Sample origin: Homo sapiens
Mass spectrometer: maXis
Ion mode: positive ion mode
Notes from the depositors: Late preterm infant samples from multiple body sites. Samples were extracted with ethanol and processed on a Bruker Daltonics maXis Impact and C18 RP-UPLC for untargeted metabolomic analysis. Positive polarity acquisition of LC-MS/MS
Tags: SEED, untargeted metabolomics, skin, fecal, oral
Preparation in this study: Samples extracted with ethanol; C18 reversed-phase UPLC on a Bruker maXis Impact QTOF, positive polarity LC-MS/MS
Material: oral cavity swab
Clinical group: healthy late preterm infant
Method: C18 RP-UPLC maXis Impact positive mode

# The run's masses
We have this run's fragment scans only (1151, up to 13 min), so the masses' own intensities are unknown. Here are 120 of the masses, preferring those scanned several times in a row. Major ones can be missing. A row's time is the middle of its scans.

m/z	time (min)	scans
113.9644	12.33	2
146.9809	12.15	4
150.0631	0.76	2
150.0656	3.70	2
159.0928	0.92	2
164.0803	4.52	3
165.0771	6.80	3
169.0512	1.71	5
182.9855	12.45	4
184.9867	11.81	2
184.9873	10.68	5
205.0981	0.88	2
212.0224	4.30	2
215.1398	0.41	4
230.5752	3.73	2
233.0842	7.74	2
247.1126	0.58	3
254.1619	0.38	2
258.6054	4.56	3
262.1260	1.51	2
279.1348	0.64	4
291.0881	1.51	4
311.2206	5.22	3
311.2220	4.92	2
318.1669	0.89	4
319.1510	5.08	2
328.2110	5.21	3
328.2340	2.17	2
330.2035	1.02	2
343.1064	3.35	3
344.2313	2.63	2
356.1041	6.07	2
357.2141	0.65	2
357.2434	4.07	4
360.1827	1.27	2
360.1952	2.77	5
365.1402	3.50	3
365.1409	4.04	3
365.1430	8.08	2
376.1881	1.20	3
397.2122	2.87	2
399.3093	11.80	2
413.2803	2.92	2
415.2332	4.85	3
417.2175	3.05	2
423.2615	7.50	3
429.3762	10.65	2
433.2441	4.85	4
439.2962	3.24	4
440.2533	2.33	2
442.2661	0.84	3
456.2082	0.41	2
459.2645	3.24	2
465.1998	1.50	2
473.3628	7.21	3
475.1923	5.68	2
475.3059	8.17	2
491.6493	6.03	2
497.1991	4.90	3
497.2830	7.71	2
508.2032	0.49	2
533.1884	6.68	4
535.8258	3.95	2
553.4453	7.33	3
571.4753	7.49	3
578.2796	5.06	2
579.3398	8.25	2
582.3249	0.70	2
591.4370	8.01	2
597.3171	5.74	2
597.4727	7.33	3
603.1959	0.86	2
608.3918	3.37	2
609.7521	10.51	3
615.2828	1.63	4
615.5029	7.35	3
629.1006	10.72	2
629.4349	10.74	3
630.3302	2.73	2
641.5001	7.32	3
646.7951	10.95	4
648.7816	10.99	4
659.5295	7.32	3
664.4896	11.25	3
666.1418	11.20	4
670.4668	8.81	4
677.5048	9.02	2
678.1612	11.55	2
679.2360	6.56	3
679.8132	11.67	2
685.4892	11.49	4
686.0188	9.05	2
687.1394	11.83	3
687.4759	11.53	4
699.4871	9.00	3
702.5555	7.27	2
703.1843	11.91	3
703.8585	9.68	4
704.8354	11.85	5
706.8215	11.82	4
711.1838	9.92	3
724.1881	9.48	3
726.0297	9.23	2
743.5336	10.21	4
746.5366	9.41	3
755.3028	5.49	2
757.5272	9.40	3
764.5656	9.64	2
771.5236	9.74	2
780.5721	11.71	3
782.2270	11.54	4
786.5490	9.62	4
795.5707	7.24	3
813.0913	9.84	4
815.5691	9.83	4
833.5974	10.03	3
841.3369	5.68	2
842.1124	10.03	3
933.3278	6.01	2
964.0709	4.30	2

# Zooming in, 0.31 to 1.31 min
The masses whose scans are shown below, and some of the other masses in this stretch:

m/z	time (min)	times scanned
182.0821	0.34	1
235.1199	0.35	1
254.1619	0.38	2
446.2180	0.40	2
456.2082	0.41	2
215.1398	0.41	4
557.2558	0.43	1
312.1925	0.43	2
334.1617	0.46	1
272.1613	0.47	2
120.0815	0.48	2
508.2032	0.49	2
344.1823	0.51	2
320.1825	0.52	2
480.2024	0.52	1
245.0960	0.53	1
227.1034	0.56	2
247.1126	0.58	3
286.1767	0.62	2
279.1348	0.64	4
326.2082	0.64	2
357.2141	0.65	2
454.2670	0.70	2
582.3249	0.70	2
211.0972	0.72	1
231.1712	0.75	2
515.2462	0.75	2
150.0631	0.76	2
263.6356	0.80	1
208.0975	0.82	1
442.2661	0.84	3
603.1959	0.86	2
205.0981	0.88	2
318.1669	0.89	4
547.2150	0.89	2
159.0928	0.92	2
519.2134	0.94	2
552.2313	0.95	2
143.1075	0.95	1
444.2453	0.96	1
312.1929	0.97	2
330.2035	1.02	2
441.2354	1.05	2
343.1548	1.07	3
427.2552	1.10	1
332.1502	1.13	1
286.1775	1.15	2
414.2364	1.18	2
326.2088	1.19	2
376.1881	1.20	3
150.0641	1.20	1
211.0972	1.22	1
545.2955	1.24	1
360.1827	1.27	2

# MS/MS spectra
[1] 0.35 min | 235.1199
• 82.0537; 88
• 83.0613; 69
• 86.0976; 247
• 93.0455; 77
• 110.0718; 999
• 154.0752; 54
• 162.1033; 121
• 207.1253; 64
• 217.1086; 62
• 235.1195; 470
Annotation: The ion is C11H15N4O2+. Estimated probability 1.00. Class: Carboxylic acids and derivatives.
Peaks:
  m/z 235.1195 C11H15N4O2+ precursor
  m/z 217.1086 C11H13N4O+
  m/z 207.1253 C10H15N4O+
  m/z 162.1033 C9H12N3+
  m/z 110.0718 C5H8N3+
  m/z 93.0455 C5H5N2+
  m/z 86.0976 C5H12N+
  m/z 83.0613 C4H7N2+

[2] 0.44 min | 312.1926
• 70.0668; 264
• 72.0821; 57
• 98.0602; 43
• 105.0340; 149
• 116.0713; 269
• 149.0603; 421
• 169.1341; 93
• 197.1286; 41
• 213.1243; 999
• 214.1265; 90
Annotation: Val-pro-pro, CC(C)C(N)C(=O)N1CCCC1C(=O)N1CCCC1C(=O)O or a close isomer (C15H25N3O4, [M+H]+). Estimated probability 0.96. Class: Polypeptides.
Peaks:
  m/z 213.1243 C10H17N2O3+
  m/z 197.1286 C10H17N2O2+
  m/z 169.1341 C9H17N2O+
  m/z 149.0603 C9H9O2+
  m/z 116.0713 C5H10NO2+
  m/z 105.0340 C7H5O+
  m/z 98.0602 C5H8NO+
  m/z 72.0821 C4H10N+
  m/z 70.0668 C4H8N+

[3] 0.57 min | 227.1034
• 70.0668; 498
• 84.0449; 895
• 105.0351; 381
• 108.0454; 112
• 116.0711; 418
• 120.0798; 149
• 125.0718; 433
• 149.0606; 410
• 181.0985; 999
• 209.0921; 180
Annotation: The ion is C10H15N2O4+. Estimated probability 1.00. Class: Carboxylic acids and derivatives. May be an in-source fragment.
Peaks:
  m/z 209.0921 C10H13N2O3+
  m/z 181.0985 C9H13N2O2+
  m/z 149.0606 C9H9O2+
  m/z 125.0718 C6H9N2O+
  m/z 116.0711 C5H10NO2+
  m/z 108.0454 C6H6NO+
  m/z 105.0351 C7H5O+
  m/z 84.0449 C4H6NO+
  m/z 70.0668 C4H8N+

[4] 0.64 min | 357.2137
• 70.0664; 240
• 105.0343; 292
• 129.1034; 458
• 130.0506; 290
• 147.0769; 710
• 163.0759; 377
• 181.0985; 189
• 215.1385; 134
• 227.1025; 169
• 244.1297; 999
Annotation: Likely formula C16H28N4O5 ([M+H]+, ion C16H29N4O5+). Estimated probability 0.92.
Peaks:
  m/z 244.1297 C10H18N3O4+
  m/z 227.1025 C10H15N2O4+
  m/z 215.1385 C10H19N2O3+
  m/z 181.0985 C9H13N2O2+
  m/z 163.0759 C10H11O2+
  m/z 147.0769 C5H11N2O3+
  m/z 130.0506 C5H8NO3+
  m/z 129.1034 C6H13N2O+
  m/z 105.0343 C7H5O+
  m/z 70.0664 C4H8N+
Chance of each structure for C16H28N4O5 [M+H]+:
  Leu-Pro-Gln, CC(C)CC(N)C(=O)N1CCCC1C(=O)NC(CCC(N)=O)C(=O)O (0.18)
  Ile-Pro-Gln, CCC(C)C(N)C(=O)N1CCCC1C(=O)NC(CCC(N)=O)C(=O)O (0.15)
  not listed (0.67)

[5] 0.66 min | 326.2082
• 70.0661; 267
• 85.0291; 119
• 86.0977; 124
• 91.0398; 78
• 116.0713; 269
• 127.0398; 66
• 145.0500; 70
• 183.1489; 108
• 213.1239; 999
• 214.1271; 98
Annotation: Tentatively Ile-Pro-Pro, CCC(C)C(N)C(=O)N1CCCC1C(=O)N1CCCC1C(=O)O or a related isomer (C16H27N3O4, [M+H]+). Estimated probability 0.52. Class: Polypeptides.
Peaks:
  m/z 213.1239 C10H17N2O3+
  m/z 183.1489 C10H19N2O+
  m/z 145.0500 C6H9O4+
  m/z 127.0398 C6H7O3+
  m/z 116.0713 C5H10NO2+
  m/z 91.0398 C3H7O3+
  m/z 86.0977 C5H12N+
  m/z 85.0291 C4H5O2+
  m/z 70.0661 C4H8N+
Chance of each structure for C16H27N3O4 [M+H]+:
  Ile-Pro-Pro, CCC(C)C(N)C(=O)N1CCCC1C(=O)N1CCCC1C(=O)O (0.34)
  Leu-Pro-Pro, CC(C)CC(N)C(=O)N1CCCC1C(=O)N1CCCC1C(=O)O (0.30)
  not listed (0.36)

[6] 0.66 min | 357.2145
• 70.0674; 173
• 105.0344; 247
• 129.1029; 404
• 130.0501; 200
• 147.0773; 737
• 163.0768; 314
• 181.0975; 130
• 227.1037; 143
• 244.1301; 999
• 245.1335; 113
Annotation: Tentatively Ile-Pro-Gln, CCC(C)C(N)C(=O)N1CCCC1C(=O)NC(CCC(N)=O)C(=O)O or a related isomer (C16H28N4O5, [M+H]+). Estimated probability 0.52.
Peaks:
  m/z 244.1301 C10H18N3O4+
  m/z 227.1037 C10H15N2O4+
  m/z 181.0975 C9H13N2O2+
  m/z 163.0768 C10H11O2+
  m/z 147.0773 C5H11N2O3+
  m/z 130.0501 C5H8NO3+
  m/z 129.1029 C6H13N2O+
  m/z 105.0344 C7H5O+
Chance of each structure for C16H28N4O5 [M+H]+:
  Ile-Pro-Gln, CCC(C)C(N)C(=O)N1CCCC1C(=O)NC(CCC(N)=O)C(=O)O (0.38)
  Leu-Pro-Gln, CC(C)CC(N)C(=O)N1CCCC1C(=O)NC(CCC(N)=O)C(=O)O (0.20)
  not listed (0.42)

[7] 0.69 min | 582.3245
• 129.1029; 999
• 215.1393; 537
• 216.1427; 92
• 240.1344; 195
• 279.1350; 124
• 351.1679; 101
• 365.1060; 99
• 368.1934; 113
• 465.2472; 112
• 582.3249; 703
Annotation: Likely formula C26H43N7O8 ([M+H]+, ion C26H44N7O8+). Estimated probability 0.96. Class: Polypeptides.
Peaks:
  m/z 582.3249 C26H44N7O8+ precursor
  m/z 215.1393 C10H19N2O3+
  m/z 129.1029 C6H13N2O+

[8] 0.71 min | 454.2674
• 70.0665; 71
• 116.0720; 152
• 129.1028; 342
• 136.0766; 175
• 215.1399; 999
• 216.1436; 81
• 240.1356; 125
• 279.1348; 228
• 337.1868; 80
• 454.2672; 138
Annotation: Likely formula C21H35N5O6 ([M+H]+, ion C21H36N5O6+). Estimated probability 0.92. Class: Polypeptides. This scan alone may not settle the call.
Peaks:
  m/z 454.2672 C21H36N5O6+ precursor
  m/z 337.1868 C16H25N4O4+
  m/z 240.1356 C11H18N3O3+
  m/z 215.1399 C10H19N2O3+
  m/z 136.0766 C8H10NO+
  m/z 129.1028 C6H13N2O+
  m/z 116.0720 C5H10NO2+
  m/z 70.0665 C4H8N+
Chance of each structure for C21H35N5O6 [M+H]+:
  CC(C)C(NC(=O)C1CCCN1C(=O)C(CCCCN)NC(=O)C1CCC(=O)N1)C(=O)O (in silico) (0.20)
  not listed (0.80)

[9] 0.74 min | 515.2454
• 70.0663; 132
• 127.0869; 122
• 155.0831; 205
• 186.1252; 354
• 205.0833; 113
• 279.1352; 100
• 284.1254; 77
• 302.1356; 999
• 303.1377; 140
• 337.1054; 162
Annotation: Likely formula C21H34N6O9 ([M+H]+, ion C21H35N6O9+). Estimated probability 0.97. Class: Carboxylic acids and derivatives.
Peaks:
  m/z 337.1054 C15H17N2O7+
  m/z 284.1254 C12H18N3O5+
  m/z 186.1252 C8H16N3O2+
  m/z 155.0831 C7H11N2O2+
  m/z 127.0869 C6H11N2O+
  m/z 70.0663 C4H8N+
Chance of each structure for C21H34N6O9 [M+H]+:
  CC(C)C(NC(=O)C(N)CC(N)=O)C(=O)N1CCCC1C(=O)NCC(=O)NC(CCC(=O)O)C(=O)O (in silico) (0.21)
  not listed (0.79)

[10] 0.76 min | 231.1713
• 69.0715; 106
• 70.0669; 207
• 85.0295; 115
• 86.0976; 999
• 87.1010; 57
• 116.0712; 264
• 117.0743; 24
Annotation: Tentatively H-Ile-Val-OH, CCC(C)C(N)C(=O)NC(C(=O)O)C(C)C or a related isomer (C11H22N2O3, [M+H]+). Estimated probability 0.58. Class: Carboxylic acids and derivatives.
Peaks:
  m/z 116.0712 C5H10NO2+
  m/z 86.0976 C5H12N+
  m/z 85.0295 C4H5O2+
  m/z 70.0669 C4H8N+
  m/z 69.0715 C5H9+
Chance of each structure for C11H22N2O3 [M+H]+:
  H-Ile-Val-OH, CCC(C)C(N)C(=O)NC(C(=O)O)C(C)C (0.11)
  Leucylvaline, CC(C)CC(N)C(=O)NC(C(=O)O)C(C)C (0.09)
  not listed (0.80)

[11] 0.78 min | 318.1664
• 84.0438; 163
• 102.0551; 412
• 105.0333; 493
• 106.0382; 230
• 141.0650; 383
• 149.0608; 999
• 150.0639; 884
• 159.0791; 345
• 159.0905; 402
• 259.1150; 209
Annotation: Best ion formula, uncertain: C13H24N3O6+. This spectrum alone may not be enough to confirm it. Estimated probability 0.62.
Peaks:
  m/z 159.0791 C6H11N2O3+
  m/z 149.0608 C9H9O2+
  m/z 105.0333 C7H5O+
  m/z 102.0551 C4H8NO2+
  m/z 84.0438 C4H6NO+

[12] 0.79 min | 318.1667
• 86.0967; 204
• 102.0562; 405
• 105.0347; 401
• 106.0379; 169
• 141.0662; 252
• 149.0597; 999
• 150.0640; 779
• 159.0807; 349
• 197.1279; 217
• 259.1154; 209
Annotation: Best ion formula, uncertain: C13H24N3O6+. This spectrum alone may not be enough to confirm it. Estimated probability 0.67.
Peaks:
  m/z 197.1279 C10H17N2O2+
  m/z 159.0807 C11H11O+
  m/z 149.0597 C9H9O2+
  m/z 141.0662 C6H9N2O2+
  m/z 105.0347 C7H5O+
  m/z 102.0562 C4H8NO2+
  m/z 86.0967 C5H12N+

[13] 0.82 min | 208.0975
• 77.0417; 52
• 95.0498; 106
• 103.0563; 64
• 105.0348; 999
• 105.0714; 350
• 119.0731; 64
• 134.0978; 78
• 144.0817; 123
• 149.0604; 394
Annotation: The ion is C11H14NO3+. Estimated probability 0.99.
Peaks:
  m/z 149.0604 C9H9O2+
  m/z 144.0817 C10H10N+
  m/z 134.0978 C9H12N+
  m/z 105.0714 C8H9+
  m/z 105.0348 C7H5O+
  m/z 103.0563 C8H7+
  m/z 95.0498 C6H7O+
Chance of each structure for C11H13NO3 [M+H]+:
  4-benzamidobutanoic acid, O=C(O)CCCNC(=O)c1ccccc1 (0.11)
  not listed (0.89)

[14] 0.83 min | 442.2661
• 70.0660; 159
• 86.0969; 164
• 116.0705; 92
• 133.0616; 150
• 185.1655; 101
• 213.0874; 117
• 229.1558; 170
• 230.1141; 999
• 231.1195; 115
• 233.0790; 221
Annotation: Likely formula C20H35N5O6 ([M+H]+, ion C20H36N5O6+). This scan alone may not settle the call. Estimated probability 0.75.
Peaks:
  m/z 233.0790 C8H13N2O6+
  m/z 230.1141 C9H16N3O4+
  m/z 229.1558 C11H21N2O3+
  m/z 213.0874 C9H13N2O4+
  m/z 185.1655 C10H21N2O+
  m/z 133.0616 C4H9N2O3+
  m/z 116.0705 C5H10NO2+
  m/z 86.0969 C5H12N+
  m/z 70.0660 C4H8N+
Chance of each structure for C20H35N5O6 [M+H]+:
  CCC(C)C(N)C(=O)NC(C(=O)N1CCCC1C(=O)NC(CC(N)=O)C(=O)O)C(C)C (in silico) (0.08)
  CC(C)CC(N)C(=O)NC(C(=O)N1CCCC1C(=O)NC(CC(N)=O)C(=O)O)C(C)C (in silico) (0.04)
  not listed (0.88)

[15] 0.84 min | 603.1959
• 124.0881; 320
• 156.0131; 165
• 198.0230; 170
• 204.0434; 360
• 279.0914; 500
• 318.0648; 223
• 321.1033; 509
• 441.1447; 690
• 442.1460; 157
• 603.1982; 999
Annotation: Tentatively Cc1cc(C)nc(NS(=O)(=O)c2ccc(NC3OC(CO)C(OC4OC(CO)C(O)C(O)C4O)C(O)C3O)cc2)n1 or a related isomer (C24H34N4O12S, [M+H]+). Estimated probability 0.62. Class: Benzene and substituted derivatives.
Peaks:
  m/z 603.1982 C24H35N4O12S+ precursor
  m/z 198.0230 C8H8NO3S+
  m/z 156.0131 C6H6NO2S+
  m/z 124.0881 C6H10N3+

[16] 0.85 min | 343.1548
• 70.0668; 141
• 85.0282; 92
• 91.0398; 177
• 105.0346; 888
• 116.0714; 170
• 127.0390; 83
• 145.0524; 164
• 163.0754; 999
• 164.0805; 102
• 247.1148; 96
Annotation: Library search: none. Formula: undetermined. By mass alone: 116.0714 C5H10NO2+, 70.0668 C4H8N+.

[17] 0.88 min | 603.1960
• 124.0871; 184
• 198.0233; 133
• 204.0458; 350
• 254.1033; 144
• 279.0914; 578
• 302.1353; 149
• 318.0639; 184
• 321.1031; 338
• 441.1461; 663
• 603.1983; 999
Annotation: Tentatively Cc1cc(C)nc(NS(=O)(=O)c2ccc(NC3OC(CO)C(OC4OC(CO)C(O)C(O)C4O)C(O)C3O)cc2)n1 or a related isomer (C24H34N4O12S, [M+H]+). Estimated probability 0.61. Class: Benzene and substituted derivatives.
Peaks:
  m/z 603.1983 C24H35N4O12S+ precursor
  m/z 198.0233 C8H8NO3S+
  m/z 124.0871 C6H10N3+

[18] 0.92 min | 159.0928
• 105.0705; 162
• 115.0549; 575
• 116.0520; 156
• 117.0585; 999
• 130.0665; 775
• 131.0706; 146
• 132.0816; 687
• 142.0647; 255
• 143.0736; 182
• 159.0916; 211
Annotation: Likely formula C10H10N2 ([M+H]+, ion C10H11N2+). Estimated probability 0.94. Class: Indoles and derivatives.
Peaks:
  m/z 159.0916 C10H11N2+ precursor
  m/z 142.0647 C10H8N+
  m/z 132.0816 C9H10N+
  m/z 130.0665 C9H8N+
  m/z 115.0549 C9H7+
  m/z 105.0705 C8H9+
Chance of each structure for C10H10N2 [M+H]+:
  1,2,3,4-tetrahydropyrrolo[2,3-b]indole, c1ccc2c3c([nH]c2c1)NCC3 (0.39)
  3-(aziridin-2-yl)-1H-indole, c1ccc2c(C3CN3)c[nH]c2c1 (0.10)
  2-(1H-indol-3-yl)ethanimine, N=CCc1c[nH]c2ccccc12 (0.06)
  not listed (0.45)

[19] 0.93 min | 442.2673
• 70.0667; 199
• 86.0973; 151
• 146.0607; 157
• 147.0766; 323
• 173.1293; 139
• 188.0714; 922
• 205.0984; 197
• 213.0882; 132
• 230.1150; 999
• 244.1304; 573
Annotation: Likely formula C20H35N5O6 ([M+H]+, ion C20H36N5O6+). This scan alone may not settle the call. Estimated probability 0.72.
Peaks:
  m/z 244.1304 C10H18N3O4+
  m/z 230.1150 C9H16N3O4+
  m/z 213.0882 C9H13N2O4+
  m/z 205.0984 C11H13N2O2+
  m/z 188.0714 C11H10NO2+
  m/z 173.1293 C8H17N2O2+
  m/z 147.0766 C5H11N2O3+
  m/z 146.0607 C9H8NO+
  m/z 86.0973 C5H12N+
  m/z 70.0667 C4H8N+
Chance of each structure for C20H35N5O6 [M+H]+:
  CCC(C)C(N)C(=O)NC(C(=O)N1CCCC1C(=O)NC(CC(N)=O)C(=O)O)C(C)C (in silico) (0.08)
  CC(C)CC(N)C(=O)NC(C(=O)N1CCCC1C(=O)NC(CC(N)=O)C(=O)O)C(C)C (in silico) (0.04)
  not listed (0.88)

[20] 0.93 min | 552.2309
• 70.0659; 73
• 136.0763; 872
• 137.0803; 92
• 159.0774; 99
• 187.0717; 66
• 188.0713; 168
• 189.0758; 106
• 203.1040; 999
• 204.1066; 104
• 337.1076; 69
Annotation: Tentatively CC(NC(=O)C(N)CC(=O)O)C(=O)NC(Cc1ccc(O)cc1)C(=O)N1CCCC1C(=O)NC(CO)C(=O)O or a related isomer (C24H33N5O10, [M+H]+). Estimated probability 0.51. Class: Polypeptides.
Peaks:
  m/z 337.1076 C15H17N2O7+
  m/z 203.1040 C8H15N2O4+
  m/z 188.0713 C11H10NO2+
  m/z 187.0717 C7H11N2O4+
  m/z 159.0774 C6H11N2O3+
  m/z 136.0763 C8H10NO+
  m/z 70.0659 C4H8N+
Chance of each structure for C24H33N5O10 [M+H]+:
  CC(NC(=O)C(N)CC(=O)O)C(=O)NC(Cc1ccc(O)cc1)C(=O)N1CCCC1C(=O)NC(CO)C(=O)O (0.14)
  not listed (0.86)

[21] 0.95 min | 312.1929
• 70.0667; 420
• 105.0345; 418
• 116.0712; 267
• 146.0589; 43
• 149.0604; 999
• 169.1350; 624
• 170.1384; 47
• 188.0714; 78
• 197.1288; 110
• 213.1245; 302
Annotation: [M+H]+ of C15H25N3O4; probably Val-pro-pro, CC(C)C(N)C(=O)N1CCCC1C(=O)N1CCCC1C(=O)O or a near isomer. Estimated probability 0.77. Class: Polypeptides.
Peaks:
  m/z 213.1245 C10H17N2O3+
  m/z 197.1288 C10H17N2O2+
  m/z 169.1350 C9H17N2O+
  m/z 149.0604 C9H9O2+
  m/z 116.0712 C5H10NO2+
  m/z 105.0345 C7H5O+
  m/z 70.0667 C4H8N+

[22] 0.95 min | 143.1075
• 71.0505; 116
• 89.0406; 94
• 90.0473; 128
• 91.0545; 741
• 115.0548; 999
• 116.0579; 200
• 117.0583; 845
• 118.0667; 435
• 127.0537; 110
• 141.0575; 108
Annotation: Best ion formula, uncertain: C8H15O2+. Much of the strong signal is not assigned to this ion.

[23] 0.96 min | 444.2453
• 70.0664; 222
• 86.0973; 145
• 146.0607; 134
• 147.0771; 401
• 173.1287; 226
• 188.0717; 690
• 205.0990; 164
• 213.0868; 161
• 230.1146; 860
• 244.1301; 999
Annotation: Likely formula C19H33N5O7 ([M+H]+, ion C19H34N5O7+). Estimated probability 0.89.
Peaks:
  m/z 244.1301 C10H18N3O4+
  m/z 230.1146 C9H16N3O4+
  m/z 205.0990 C11H13N2O2+
  m/z 188.0717 C11H10NO2+
  m/z 173.1287 C8H17N2O2+
  m/z 147.0771 C5H11N2O3+
  m/z 146.0607 C9H8NO+
  m/z 86.0973 C5H12N+
  m/z 70.0664 C4H8N+

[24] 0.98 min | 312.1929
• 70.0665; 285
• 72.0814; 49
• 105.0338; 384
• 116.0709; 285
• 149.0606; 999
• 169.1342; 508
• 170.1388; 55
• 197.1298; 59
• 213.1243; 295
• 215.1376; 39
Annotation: [M+H]+ of C15H25N3O4; probably Val-pro-pro, CC(C)C(N)C(=O)N1CCCC1C(=O)N1CCCC1C(=O)O or a near isomer. Estimated probability 0.78. Class: Polypeptides.
Peaks:
  m/z 213.1243 C10H17N2O3+
  m/z 197.1298 C10H17N2O2+
  m/z 169.1342 C9H17N2O+
  m/z 149.0606 C9H9O2+
  m/z 116.0709 C5H10NO2+
  m/z 105.0338 C7H5O+
  m/z 72.0814 C4H10N+
  m/z 70.0665 C4H8N+

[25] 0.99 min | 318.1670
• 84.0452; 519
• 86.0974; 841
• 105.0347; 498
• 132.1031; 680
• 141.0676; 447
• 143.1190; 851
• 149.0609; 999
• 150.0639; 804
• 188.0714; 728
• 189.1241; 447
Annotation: Best ion formula, uncertain: C13H24N3O6+. This spectrum alone may not be enough to confirm it. Estimated probability 0.65.
Peaks:
  m/z 189.1241 C8H17N2O3+
  m/z 188.0714 C11H10NO2+
  m/z 149.0609 C9H9O2+
  m/z 143.1190 C7H15N2O+
  m/z 141.0676 C6H9N2O2+
  m/z 132.1031 C6H14NO2+
  m/z 105.0347 C7H5O+
  m/z 86.0974 C5H12N+
  m/z 84.0452 C4H6NO+

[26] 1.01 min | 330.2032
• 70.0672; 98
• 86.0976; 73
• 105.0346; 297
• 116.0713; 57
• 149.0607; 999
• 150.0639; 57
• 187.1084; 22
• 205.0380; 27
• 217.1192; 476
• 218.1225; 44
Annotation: Best ion formula, uncertain: C15H28N3O5+. Another ion of the same compound would help confirm this. Estimated probability 0.88.
Peaks:
  m/z 217.1192 C9H17N2O4+
  m/z 149.0607 C9H9O2+
  m/z 116.0713 C5H10NO2+
  m/z 105.0346 C7H5O+
  m/z 86.0976 C5H12N+
  m/z 70.0672 C4H8N+

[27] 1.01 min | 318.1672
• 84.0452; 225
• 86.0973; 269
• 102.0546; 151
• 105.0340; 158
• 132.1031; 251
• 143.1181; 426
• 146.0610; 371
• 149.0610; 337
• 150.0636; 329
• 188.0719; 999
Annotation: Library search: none. Formula: undetermined. By mass alone: 102.0546 C4H8NO2+, 86.0973 C5H12N+, 84.0452 C4H6NO+. Possible markers: 86.0973 (leucine or isoleucine immonium), 84.0452 (glutamate or glutamine fragment).

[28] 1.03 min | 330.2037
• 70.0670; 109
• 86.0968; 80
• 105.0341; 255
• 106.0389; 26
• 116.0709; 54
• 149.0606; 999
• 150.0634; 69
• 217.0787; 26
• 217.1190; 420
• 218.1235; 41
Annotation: Best ion formula, uncertain: C15H28N3O5+. Another ion of the same compound would help confirm this. Estimated probability 0.88.
Peaks:
  m/z 217.1190 C9H17N2O4+
  m/z 149.0606 C9H9O2+
  m/z 116.0709 C5H10NO2+
  m/z 105.0341 C7H5O+
  m/z 86.0968 C5H12N+
  m/z 70.0670 C4H8N+

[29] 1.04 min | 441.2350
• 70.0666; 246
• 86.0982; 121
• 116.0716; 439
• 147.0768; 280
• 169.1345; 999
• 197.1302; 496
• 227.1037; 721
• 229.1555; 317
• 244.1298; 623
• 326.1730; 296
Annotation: Likely formula C20H32N4O7 ([M+H]+, ion C20H33N4O7+). Estimated probability 0.98.
Peaks:
  m/z 326.1730 C15H24N3O5+
  m/z 244.1298 C10H18N3O4+
  m/z 229.1555 C11H21N2O3+
  m/z 227.1037 C10H15N2O4+
  m/z 197.1302 C10H17N2O2+
  m/z 169.1345 C9H17N2O+
  m/z 147.0768 C5H11N2O3+
  m/z 116.0716 C5H10NO2+
  m/z 86.0982 C5H12N+
  m/z 70.0666 C4H8N+
Chance of each structure for C20H32N4O7 [M+H]+:
  CC(C)C(NC(=O)C1CCCN1)C(=O)NC(CCC(=O)O)C(=O)N1CCCC1C(=O)O (in silico) (0.14)
  not listed (0.86)

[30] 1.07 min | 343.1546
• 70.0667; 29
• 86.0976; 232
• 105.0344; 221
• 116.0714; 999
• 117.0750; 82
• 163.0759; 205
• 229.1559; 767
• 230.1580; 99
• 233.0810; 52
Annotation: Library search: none. Formula: undetermined. By mass alone: 116.0714 C5H10NO2+, 86.0976 C5H12N+. Possible markers: 86.0976 (leucine or isoleucine immonium).

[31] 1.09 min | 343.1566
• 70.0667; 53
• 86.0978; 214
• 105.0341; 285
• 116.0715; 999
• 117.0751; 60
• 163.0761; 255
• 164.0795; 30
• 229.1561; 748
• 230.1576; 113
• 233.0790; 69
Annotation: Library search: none. Formula: undetermined. By mass alone: 116.0715 C5H10NO2+, 86.0978 C5H12N+, 70.0667 C4H8N+. Possible markers: 86.0978 (leucine or isoleucine immonium).

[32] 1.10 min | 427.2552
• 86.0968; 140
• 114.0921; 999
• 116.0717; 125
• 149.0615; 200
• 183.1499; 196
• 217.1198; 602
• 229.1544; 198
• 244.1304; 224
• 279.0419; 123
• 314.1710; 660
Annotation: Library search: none. Formula: undetermined. By mass alone: 116.0717 C5H10NO2+, 86.0968 C5H12N+.

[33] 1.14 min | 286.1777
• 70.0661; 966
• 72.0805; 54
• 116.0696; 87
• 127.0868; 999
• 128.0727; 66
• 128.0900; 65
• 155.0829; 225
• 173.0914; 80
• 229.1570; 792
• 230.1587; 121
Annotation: Level 3: related to the [M+H]+ ion of diprotin A, CCC(C)C(N)C(=O)N1CCCC1C(=O)NC(C(=O)O)C(C)CC, with -C4H8 (-56.0626 Da). That gives C13H23N3O4 ([M+H]+). The link is tentative.
Peaks:
  m/z 229.1570 C11H21N2O3+
  m/z 173.0914 C7H13N2O3+
  m/z 155.0829 C7H11N2O2+
  m/z 127.0868 C6H11N2O+
  m/z 72.0805 C4H10N+
  m/z 70.0661 C4H8N+

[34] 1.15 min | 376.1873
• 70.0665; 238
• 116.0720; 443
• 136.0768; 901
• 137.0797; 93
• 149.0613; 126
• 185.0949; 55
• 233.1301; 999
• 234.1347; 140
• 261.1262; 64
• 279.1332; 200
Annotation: Tentatively Pro-Tyr-Pro, O=C(NC(Cc1ccc(O)cc1)C(=O)N1CCCC1C(=O)O)C1CCCN1 or a related isomer (C19H25N3O5, [M+H]+). Estimated probability 0.62.
Peaks:
  m/z 279.1332 C14H19N2O4+
  m/z 261.1262 C14H17N2O3+
  m/z 233.1301 C13H17N2O2+
  m/z 185.0949 C8H13N2O3+
  m/z 149.0613 C9H9O2+
  m/z 136.0768 C8H10NO+
  m/z 116.0720 C5H10NO2+
  m/z 70.0665 C4H8N+

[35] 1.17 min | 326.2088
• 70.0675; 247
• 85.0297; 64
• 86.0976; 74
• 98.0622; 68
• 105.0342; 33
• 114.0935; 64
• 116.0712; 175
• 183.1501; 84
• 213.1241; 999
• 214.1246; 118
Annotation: Tentatively Ile-Pro-Pro, CCC(C)C(N)C(=O)N1CCCC1C(=O)N1CCCC1C(=O)O or a related isomer (C16H27N3O4, [M+H]+). Estimated probability 0.52. Class: Polypeptides.
Peaks:
  m/z 213.1241 C10H17N2O3+
  m/z 183.1501 C10H19N2O+
  m/z 116.0712 C5H10NO2+
  m/z 114.0935 C6H12NO+
  m/z 98.0622 C5H8NO+
  m/z 86.0976 C5H12N+
  m/z 85.0297 C4H5O2+
Chance of each structure for C16H27N3O4 [M+H]+:
  Ile-Pro-Pro, CCC(C)C(N)C(=O)N1CCCC1C(=O)N1CCCC1C(=O)O (0.34)
  Leu-Pro-Pro, CC(C)CC(N)C(=O)N1CCCC1C(=O)N1CCCC1C(=O)O (0.30)
  not listed (0.36)

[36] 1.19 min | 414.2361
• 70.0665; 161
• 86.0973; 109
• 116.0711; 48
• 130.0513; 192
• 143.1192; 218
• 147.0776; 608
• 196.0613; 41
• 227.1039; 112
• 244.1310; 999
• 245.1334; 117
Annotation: Likely formula C18H31N5O6 ([M+H]+, ion C18H32N5O6+). Estimated probability 0.98. Class: Polypeptides.
Peaks:
  m/z 244.1310 C10H18N3O4+
  m/z 227.1039 C10H15N2O4+
  m/z 147.0776 C5H11N2O3+
  m/z 143.1192 C7H15N2O+
  m/z 130.0513 C5H8NO3+
  m/z 116.0711 C5H10NO2+
  m/z 86.0973 C5H12N+
  m/z 70.0665 C4H8N+
Chance of each structure for C18H31N5O6 [M+H]+:
  CCC(C)C(NC(=O)CN)C(=O)N1CCCC1C(=O)NC(CCC(N)=O)C(=O)O (in silico) (0.11)
  CC(C)CC(NC(=O)CN)C(=O)N1CCCC1C(=O)NC(CCC(N)=O)C(=O)O (in silico) (0.05)
  not listed (0.84)

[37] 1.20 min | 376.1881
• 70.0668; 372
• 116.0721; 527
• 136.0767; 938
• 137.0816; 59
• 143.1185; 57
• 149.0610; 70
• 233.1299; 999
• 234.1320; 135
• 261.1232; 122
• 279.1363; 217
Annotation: Tentatively Pro-Tyr-Pro, O=C(NC(Cc1ccc(O)cc1)C(=O)N1CCCC1C(=O)O)C1CCCN1 or a related isomer (C19H25N3O5, [M+H]+). Estimated probability 0.62.
Peaks:
  m/z 279.1363 C14H19N2O4+
  m/z 261.1232 C14H17N2O3+
  m/z 233.1299 C13H17N2O2+
  m/z 149.0610 C9H9O2+
  m/z 143.1185 C7H15N2O+
  m/z 136.0767 C8H10NO+
  m/z 116.0721 C5H10NO2+
  m/z 70.0668 C4H8N+

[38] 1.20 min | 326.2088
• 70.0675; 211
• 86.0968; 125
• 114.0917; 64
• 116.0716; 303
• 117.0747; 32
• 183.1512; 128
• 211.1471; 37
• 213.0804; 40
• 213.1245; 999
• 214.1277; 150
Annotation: Tentatively Ile-Pro-Pro, CCC(C)C(N)C(=O)N1CCCC1C(=O)N1CCCC1C(=O)O or a related isomer (C16H27N3O4, [M+H]+). Estimated probability 0.52. Class: Polypeptides.
Peaks:
  m/z 213.1245 C10H17N2O3+
  m/z 183.1512 C10H19N2O+
  m/z 116.0716 C5H10NO2+
  m/z 114.0917 C6H12NO+
  m/z 86.0968 C5H12N+
Chance of each structure for C16H27N3O4 [M+H]+:
  Ile-Pro-Pro, CCC(C)C(N)C(=O)N1CCCC1C(=O)N1CCCC1C(=O)O (0.34)
  Leu-Pro-Pro, CC(C)CC(N)C(=O)N1CCCC1C(=O)N1CCCC1C(=O)O (0.30)
  not listed (0.36)

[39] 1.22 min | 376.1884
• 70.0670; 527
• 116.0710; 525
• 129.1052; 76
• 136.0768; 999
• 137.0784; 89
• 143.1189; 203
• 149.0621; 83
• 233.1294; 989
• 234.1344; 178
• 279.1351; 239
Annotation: Tentatively Pro-Tyr-Pro, O=C(NC(Cc1ccc(O)cc1)C(=O)N1CCCC1C(=O)O)C1CCCN1 or a related isomer (C19H25N3O5, [M+H]+). Estimated probability 0.61.
Peaks:
  m/z 279.1351 C14H19N2O4+
  m/z 233.1294 C13H17N2O2+
  m/z 149.0621 C9H9O2+
  m/z 143.1189 C7H15N2O+
  m/z 136.0768 C8H10NO+
  m/z 116.0710 C5H10NO2+
  m/z 70.0670 C4H8N+

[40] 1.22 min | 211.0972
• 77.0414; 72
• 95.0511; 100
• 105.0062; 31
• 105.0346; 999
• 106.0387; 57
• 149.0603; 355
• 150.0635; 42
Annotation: [M+H]+ of C11H14O4, probably 2-(2-Hydroxyethoxy)ethyl benzoate, O=C(OCCOCCO)c1ccccc1. Estimated probability 0.74. Class: Benzene and substituted derivatives.
Peaks:
  m/z 149.0603 C9H9O2+
  m/z 105.0346 C7H5O+ benzoyl
  m/z 95.0511 C6H7O+
Chance of each structure for C11H14O4 [M+H]+:
  2-(2-Hydroxyethoxy)ethyl benzoate, O=C(OCCOCCO)c1ccccc1 (0.74)
  not listed (0.26)

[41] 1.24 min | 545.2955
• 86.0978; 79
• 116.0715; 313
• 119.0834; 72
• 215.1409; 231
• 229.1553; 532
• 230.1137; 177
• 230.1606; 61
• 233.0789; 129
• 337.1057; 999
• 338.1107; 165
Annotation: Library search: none. Formula: undetermined. By mass alone: 116.0715 C5H10NO2+, 86.0978 C5H12N+.

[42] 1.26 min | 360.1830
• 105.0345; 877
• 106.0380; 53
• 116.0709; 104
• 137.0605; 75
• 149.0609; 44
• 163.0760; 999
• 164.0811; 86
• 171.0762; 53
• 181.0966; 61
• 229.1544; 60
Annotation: [M+NH4]+ of C20H22O5; best candidate, uncertain: Di(propylene glycol) dibenzoate, CC(COCC(C)OC(=O)c1ccccc1)OC(=O)c1ccccc1. Estimated probability 0.61. Class: Benzene and substituted derivatives.
Peaks:
  m/z 163.0760 C10H11O2+
  m/z 149.0609 C9H9O2+
  m/z 137.0605 C8H9O2+
  m/z 105.0345 C7H5O+
Chance of each structure for C20H22O5 [M+NH4]+:
  Di(propylene glycol) dibenzoate, CC(COCC(C)OC(=O)c1ccccc1)OC(=O)c1ccccc1 (0.61)
  2-(2-benzoyloxypropoxy)propyl benzoate, CC(COC(=O)c1ccccc1)OCC(C)OC(=O)c1ccccc1 (0.14)
  2-(1-benzoyloxypropan-2-yloxy)propyl benzoate, CC(COC(=O)c1ccccc1)OC(C)COC(=O)c1ccccc1 (0.06)
  3-(3-benzoyloxypropoxy)propyl benzoate, O=C(OCCCOCCCOC(=O)c1ccccc1)c1ccccc1 (0.04)
  not listed (0.15)

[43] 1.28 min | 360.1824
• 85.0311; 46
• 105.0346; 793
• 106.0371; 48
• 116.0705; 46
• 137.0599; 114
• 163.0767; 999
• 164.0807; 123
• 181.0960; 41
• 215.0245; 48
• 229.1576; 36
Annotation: [M+NH4]+ of C20H22O5; best candidate, uncertain: Di(propylene glycol) dibenzoate, CC(COCC(C)OC(=O)c1ccccc1)OC(=O)c1ccccc1. Estimated probability 0.62. Class: Benzene and substituted derivatives.
Peaks:
  m/z 163.0767 C10H11O2+
  m/z 137.0599 C8H9O2+
  m/z 105.0346 C7H5O+
Chance of each structure for C20H22O5 [M+NH4]+:
  Di(propylene glycol) dibenzoate, CC(COCC(C)OC(=O)c1ccccc1)OC(=O)c1ccccc1 (0.62)
  2-(2-benzoyloxypropoxy)propyl benzoate, CC(COC(=O)c1ccccc1)OCC(C)OC(=O)c1ccccc1 (0.14)
  2-(1-benzoyloxypropan-2-yloxy)propyl benzoate, CC(COC(=O)c1ccccc1)OC(C)COC(=O)c1ccccc1 (0.06)
  3-(3-benzoyloxypropoxy)propyl benzoate, O=C(OCCCOCCCOC(=O)c1ccccc1)c1ccccc1 (0.04)
  not listed (0.14)

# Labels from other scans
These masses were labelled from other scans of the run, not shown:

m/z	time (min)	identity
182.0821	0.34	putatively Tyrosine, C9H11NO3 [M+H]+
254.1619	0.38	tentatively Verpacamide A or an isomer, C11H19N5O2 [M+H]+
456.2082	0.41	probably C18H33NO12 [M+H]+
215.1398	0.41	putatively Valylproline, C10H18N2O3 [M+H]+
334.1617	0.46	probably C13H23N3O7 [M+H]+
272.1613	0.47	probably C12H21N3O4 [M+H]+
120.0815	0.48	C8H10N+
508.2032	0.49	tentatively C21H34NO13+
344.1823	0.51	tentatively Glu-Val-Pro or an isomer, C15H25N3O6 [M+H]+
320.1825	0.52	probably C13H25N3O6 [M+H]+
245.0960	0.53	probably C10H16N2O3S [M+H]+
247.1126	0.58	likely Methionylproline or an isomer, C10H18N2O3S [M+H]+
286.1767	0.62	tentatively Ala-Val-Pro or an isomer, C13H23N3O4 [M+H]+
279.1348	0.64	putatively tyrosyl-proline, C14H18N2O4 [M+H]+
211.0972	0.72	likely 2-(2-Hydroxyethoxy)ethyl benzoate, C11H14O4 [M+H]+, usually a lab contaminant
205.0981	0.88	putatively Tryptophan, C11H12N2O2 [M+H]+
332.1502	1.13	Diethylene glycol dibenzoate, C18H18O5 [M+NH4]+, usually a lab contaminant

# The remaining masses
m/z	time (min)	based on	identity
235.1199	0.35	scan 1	C11H15N4O2+
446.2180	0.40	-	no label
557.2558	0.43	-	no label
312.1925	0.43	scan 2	Val-pro-pro or an isomer, C15H25N3O4 [M+H]+
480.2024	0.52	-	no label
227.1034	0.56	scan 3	C10H15N2O4+
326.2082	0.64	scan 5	tentatively Ile-Pro-Pro or an isomer, C16H27N3O4 [M+H]+
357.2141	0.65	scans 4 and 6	tentatively Ile-Pro-Gln or an isomer, C16H28N4O5 [M+H]+
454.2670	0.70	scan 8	probably C21H35N5O6 [M+H]+
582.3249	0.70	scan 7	probably C26H43N7O8 [M+H]+
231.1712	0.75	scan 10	tentatively H-Ile-Val-OH or an isomer, C11H22N2O3 [M+H]+
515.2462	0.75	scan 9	probably C21H34N6O9 [M+H]+
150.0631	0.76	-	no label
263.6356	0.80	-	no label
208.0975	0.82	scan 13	C11H14NO3+
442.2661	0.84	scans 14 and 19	probably C20H35N5O6 [M+H]+
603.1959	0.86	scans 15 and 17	tentatively Cc1cc(C)nc(NS(=O)(=O)c2ccc(NC3OC(CO)C(OC4OC(CO)C(O)C(O)C4O)C(O)C3O)cc2)n1 or an isomer, C24H34N4O12S [M+H]+
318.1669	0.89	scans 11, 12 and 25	tentatively C13H24N3O6+
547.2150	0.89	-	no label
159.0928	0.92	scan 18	probably C10H10N2 [M+H]+
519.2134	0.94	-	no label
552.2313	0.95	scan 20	tentatively CC(NC(=O)C(N)CC(=O)O)C(=O)NC(Cc1ccc(O)cc1)C(=O)N1CCCC1C(=O)NC(CO)C(=O)O or an isomer, C24H33N5O10 [M+H]+
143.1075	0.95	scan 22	tentatively C8H15O2+ (the spectrum may be mixed)
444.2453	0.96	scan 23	probably C19H33N5O7 [M+H]+
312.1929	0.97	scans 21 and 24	likely Val-pro-pro or an isomer, C15H25N3O4 [M+H]+
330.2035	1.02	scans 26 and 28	tentatively C15H28N3O5+
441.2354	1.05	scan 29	probably C20H32N4O7 [M+H]+
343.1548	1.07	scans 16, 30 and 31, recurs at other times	no label (perhaps background, or a peak's tail)
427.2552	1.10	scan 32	no label
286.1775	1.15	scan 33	probably C13H23N3O4 [M+H]+
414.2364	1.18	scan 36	probably C18H31N5O6 [M+H]+
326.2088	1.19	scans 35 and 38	tentatively Ile-Pro-Pro or an isomer, C16H27N3O4 [M+H]+
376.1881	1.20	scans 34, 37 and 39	tentatively Pro-Tyr-Pro or an isomer, C19H25N3O5 [M+H]+
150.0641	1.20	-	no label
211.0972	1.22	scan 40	likely 2-(2-Hydroxyethoxy)ethyl benzoate, C11H14O4 [M+H]+, usually a lab contaminant
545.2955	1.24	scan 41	no label
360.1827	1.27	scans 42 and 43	tentatively Di(propylene glycol) dibenzoate, C20H22O5 [M+NH4]+, usually a lab contaminant